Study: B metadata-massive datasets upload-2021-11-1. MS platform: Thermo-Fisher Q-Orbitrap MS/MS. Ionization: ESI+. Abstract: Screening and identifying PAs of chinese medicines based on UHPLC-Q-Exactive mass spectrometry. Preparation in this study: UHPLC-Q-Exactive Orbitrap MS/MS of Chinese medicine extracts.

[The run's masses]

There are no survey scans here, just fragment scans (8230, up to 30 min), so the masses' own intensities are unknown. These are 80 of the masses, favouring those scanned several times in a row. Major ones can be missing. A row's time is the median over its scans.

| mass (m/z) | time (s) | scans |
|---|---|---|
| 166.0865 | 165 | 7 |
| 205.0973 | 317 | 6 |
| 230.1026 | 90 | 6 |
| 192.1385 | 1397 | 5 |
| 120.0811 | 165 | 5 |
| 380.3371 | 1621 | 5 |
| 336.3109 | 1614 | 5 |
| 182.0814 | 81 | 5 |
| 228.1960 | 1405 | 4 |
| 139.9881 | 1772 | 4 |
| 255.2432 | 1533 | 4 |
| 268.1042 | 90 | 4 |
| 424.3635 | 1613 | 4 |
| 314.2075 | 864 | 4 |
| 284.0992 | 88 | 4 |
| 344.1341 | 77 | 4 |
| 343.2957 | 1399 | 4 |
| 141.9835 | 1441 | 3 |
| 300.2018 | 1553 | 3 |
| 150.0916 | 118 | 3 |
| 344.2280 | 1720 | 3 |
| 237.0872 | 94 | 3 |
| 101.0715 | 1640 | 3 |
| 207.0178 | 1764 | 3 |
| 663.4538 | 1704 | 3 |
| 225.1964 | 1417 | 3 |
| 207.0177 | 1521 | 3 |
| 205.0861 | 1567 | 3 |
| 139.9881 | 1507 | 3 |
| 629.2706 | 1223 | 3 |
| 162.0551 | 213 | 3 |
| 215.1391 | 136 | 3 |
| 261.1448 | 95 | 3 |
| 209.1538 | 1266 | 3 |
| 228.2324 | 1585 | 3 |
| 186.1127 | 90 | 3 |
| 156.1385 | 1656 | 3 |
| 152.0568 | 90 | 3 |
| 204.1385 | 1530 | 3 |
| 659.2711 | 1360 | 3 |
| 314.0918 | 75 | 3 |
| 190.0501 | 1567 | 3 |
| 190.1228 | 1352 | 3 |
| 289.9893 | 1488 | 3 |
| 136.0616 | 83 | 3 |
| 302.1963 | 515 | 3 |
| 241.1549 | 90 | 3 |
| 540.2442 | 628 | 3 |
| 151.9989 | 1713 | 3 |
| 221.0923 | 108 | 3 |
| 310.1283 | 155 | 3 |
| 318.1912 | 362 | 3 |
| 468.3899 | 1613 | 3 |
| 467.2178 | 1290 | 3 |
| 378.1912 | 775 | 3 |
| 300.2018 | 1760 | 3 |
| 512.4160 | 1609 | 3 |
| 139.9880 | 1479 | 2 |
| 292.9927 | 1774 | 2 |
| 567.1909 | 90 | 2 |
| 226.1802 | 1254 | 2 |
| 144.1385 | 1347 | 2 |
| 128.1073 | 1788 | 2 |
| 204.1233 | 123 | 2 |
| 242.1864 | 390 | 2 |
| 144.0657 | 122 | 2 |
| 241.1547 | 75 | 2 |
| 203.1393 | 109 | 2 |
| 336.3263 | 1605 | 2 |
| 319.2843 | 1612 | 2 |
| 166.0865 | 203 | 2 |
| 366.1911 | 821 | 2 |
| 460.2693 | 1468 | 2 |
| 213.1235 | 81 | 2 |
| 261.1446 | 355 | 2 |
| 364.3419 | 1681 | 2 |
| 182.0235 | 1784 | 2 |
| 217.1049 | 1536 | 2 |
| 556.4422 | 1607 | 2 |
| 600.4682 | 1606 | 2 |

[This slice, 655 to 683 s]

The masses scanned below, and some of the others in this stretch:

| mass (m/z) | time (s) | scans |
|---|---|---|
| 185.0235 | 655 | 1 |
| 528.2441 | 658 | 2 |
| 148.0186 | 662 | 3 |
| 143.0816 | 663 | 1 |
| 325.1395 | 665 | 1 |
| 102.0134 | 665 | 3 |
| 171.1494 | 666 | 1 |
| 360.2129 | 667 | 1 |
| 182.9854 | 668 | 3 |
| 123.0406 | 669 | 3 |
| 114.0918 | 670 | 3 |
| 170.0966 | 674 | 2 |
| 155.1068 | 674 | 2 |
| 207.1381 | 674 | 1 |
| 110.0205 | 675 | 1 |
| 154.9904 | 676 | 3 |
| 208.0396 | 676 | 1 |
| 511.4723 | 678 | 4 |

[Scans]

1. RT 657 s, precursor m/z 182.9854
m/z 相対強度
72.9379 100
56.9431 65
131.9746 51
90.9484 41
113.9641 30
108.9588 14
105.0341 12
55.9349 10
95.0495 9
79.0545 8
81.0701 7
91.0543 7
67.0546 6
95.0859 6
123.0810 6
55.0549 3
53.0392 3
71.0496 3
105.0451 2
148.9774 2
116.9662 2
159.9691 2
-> Reads as inorganic or metal-containing ion.

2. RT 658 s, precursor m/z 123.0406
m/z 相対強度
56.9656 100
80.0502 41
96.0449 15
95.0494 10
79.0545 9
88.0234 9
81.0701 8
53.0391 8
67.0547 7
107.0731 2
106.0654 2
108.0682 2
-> By mass alone: 67.0547 C5H7+, 53.0391 C4H5+. Formula: undetermined. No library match.

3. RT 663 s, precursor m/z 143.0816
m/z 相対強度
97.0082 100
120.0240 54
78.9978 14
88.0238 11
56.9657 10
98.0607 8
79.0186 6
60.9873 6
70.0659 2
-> Best ion formula, uncertain: C6H11N2O2+. Some main peaks are unassigned, so the spectrum may be mixed.

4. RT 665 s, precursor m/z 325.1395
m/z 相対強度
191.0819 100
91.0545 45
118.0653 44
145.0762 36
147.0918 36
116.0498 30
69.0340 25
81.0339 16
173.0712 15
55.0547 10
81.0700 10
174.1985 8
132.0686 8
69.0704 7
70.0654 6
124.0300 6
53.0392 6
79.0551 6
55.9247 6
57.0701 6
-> Likely formula C15H20N2O6 ([M+H]+, ion C15H21N2O6+).
Peak assignments:
  191.0819 C10H11N2O2+
  173.0712 C10H9N2O+
  147.0918 C9H11N2+
  145.0762 C9H9N2+
  118.0653 C8H8N+
  116.0498 C8H6N+
  91.0545 C7H7+
  81.0700 C6H9+
  81.0339 C5H5O+
  79.0551 C6H7+
  70.0654 C4H8N+
  69.0704 C5H9+
  69.0340 C4H5O+
  57.0701 C4H9+
  55.0547 C4H7+
  53.0392 C4H5+
Possible structures for C15H20N2O6 [M+H]+ (probability):
  0.21 Quinoxalinedione + 2Methyl +, Cc1cc2[nH]c(=O)c(=O)n(CC(O)C(O)C(O)CO)c2cc1C
  0.06 Cc1cc2[nH]c(=O)c(=O)n(C(O)C(O)C(O)CCO)c2cc1C (in silico)
  0.73 other

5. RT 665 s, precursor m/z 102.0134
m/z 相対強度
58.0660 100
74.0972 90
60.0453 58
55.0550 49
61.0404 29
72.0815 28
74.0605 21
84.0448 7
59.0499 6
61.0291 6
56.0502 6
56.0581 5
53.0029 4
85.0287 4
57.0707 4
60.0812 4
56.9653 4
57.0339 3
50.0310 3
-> Formula: undetermined. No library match.

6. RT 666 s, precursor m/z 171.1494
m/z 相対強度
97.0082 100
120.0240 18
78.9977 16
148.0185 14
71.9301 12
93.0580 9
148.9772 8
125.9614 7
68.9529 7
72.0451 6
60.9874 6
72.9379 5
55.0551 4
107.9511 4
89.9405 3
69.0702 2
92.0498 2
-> Best ion formula, uncertain: C9H19N2O+. This spectrum alone may not be enough to confirm it. Some main peaks are unassigned, so the spectrum may be mixed.

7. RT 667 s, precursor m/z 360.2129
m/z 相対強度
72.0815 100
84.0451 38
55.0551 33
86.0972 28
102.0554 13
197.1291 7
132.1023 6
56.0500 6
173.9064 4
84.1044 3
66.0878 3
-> [M+H]+ of C16H29N3O6; a weak lead is Glu-Val-Leu, CC(C)CC(NC(=O)C(NC(=O)C(N)CCC(=O)O)C(C)C)C(=O)O or something close to it.
Peak assignments:
  197.1291 C10H17N2O2+
  132.1023 C6H14NO2+
  102.0554 C4H8NO2+
  86.0972 C5H12N+
  84.0451 C4H6NO+
  72.0815 C4H10N+
  56.0500 C3H6N+
  55.0551 C4H7+

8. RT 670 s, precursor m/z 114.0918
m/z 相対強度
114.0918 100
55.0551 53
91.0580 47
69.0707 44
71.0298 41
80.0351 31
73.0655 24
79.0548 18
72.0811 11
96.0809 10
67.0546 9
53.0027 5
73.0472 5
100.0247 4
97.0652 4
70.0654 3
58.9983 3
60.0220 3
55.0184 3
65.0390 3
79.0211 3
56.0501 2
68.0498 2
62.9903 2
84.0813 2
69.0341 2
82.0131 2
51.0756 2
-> The ion is C6H12NO+.
Peak assignments:
  114.0918 precursor
  97.0652 C6H9O+ (loss of NH3)
  96.0809 C6H10N+ (loss of H2O)
  84.0813 C5H10N+ (loss of CH2O)
  79.0548 C6H7+ (loss of H2O + NH3)
  73.0655 C4H9O+ (loss of C2H3N)
  72.0811 C4H10N+ (loss of C2H2O)
  70.0654 C4H8N+ (loss of C2H4O)
  69.0707 C5H9+ (loss of CH3NO)
  68.0498 C4H6N+ (loss of C2H6O)
  67.0546 C5H7+ (loss of CH5NO)
  65.0390 C5H5+
  56.0501 C3H6N+ (loss of C3H6O)
  55.0551 C4H7+ (loss of C2H5NO)
  55.0184 C3H3O+ (loss of C3H9N)
  53.0027 C3HO+

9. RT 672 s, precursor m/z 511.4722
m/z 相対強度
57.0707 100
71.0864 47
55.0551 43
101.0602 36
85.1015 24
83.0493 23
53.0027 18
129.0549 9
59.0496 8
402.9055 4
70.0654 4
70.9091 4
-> Best ion formula, uncertain: C32H63O4+.
Peak assignments:
  129.0549 C6H9O3+
  101.0602 C5H9O2+
  85.1015 C6H13+
  83.0493 C5H7O+
  71.0864 C5H11+
  59.0496 C3H7O+
  57.0707 C4H9+
  55.0551 C4H7+
  53.0027 C3HO+

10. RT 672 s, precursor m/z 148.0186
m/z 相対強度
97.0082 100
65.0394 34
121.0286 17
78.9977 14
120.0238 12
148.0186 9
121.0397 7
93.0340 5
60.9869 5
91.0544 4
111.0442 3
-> Losses from the precursor: CO to 120.0238. Formula: undetermined. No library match.

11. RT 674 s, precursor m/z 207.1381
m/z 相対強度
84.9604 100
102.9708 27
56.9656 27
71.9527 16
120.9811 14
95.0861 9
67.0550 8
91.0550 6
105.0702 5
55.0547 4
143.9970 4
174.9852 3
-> Best ion formula, uncertain: C13H19O2+. This spectrum alone may not be enough to confirm it. Some main peaks are unassigned, so the spectrum may be mixed.

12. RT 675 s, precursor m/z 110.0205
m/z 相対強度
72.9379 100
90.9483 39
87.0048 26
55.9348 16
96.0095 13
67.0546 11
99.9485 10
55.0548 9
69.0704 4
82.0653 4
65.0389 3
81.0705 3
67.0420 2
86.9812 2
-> Reads as inorganic or metal-containing ion.

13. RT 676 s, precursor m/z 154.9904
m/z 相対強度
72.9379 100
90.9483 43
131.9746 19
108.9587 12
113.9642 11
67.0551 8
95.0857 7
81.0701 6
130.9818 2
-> Likely iron adduct ion: FeC4H7N2O+.

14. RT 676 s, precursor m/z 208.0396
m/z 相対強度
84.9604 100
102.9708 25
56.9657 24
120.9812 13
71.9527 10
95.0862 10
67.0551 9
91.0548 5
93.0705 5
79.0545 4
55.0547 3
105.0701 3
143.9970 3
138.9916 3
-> Reads as inorganic or metal-containing ion.

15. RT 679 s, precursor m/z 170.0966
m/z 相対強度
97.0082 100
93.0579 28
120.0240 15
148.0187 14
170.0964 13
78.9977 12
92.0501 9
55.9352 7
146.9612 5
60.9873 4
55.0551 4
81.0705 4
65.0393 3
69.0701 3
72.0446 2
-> The ion is C12H12N+.

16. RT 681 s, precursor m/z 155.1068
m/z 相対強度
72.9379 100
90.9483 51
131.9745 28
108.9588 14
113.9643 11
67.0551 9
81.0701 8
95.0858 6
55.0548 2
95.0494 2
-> Likely formula C9H14O2 ([M+H]+, ion C9H15O2+). Some main peaks are unassigned, so the spectrum may be mixed.

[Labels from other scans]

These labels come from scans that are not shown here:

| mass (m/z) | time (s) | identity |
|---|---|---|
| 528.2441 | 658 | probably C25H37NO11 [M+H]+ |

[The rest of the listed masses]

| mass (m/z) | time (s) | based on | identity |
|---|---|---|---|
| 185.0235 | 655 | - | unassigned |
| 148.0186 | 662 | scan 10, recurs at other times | unassigned (perhaps background, or a peak's tail) |
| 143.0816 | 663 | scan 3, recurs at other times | tentatively C6H11N2O2+ (the spectrum may be mixed) (perhaps background, or a peak's tail) |
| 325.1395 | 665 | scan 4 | probably C15H20N2O6 [M+H]+ |
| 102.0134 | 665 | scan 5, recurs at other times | unassigned (perhaps background, or a peak's tail) |
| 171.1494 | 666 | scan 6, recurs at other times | tentatively C9H19N2O+ (the spectrum may be mixed) (perhaps background, or a peak's tail) |
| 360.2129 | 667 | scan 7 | tentatively Glu-Val-Leu or an isomer, C16H29N3O6 [M+H]+ |
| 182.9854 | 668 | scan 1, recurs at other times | probably an inorganic or metal-containing ion (perhaps background, or a peak's tail) |
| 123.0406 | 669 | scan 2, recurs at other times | unassigned (perhaps background, or a peak's tail) |
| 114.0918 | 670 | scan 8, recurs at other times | C6H12NO+ (perhaps background, or a peak's tail) |
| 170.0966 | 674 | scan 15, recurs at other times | probably C12H12N+ (perhaps background, or a peak's tail) |
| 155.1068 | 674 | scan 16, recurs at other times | probably C9H14O2 [M+H]+ (the spectrum may be mixed) (perhaps background, or a peak's tail) |
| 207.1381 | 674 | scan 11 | tentatively C13H19O2+ (the spectrum may be mixed) |
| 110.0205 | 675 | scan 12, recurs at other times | probably an inorganic or metal-containing ion (perhaps background, or a peak's tail) |
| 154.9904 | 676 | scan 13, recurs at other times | probably an iron adduct ion (perhaps background, or a peak's tail) |
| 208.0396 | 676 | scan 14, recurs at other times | probably an inorganic or metal-containing ion (perhaps background, or a peak's tail) |
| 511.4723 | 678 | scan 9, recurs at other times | tentatively C32H63O4+ (perhaps background, or a peak's tail) |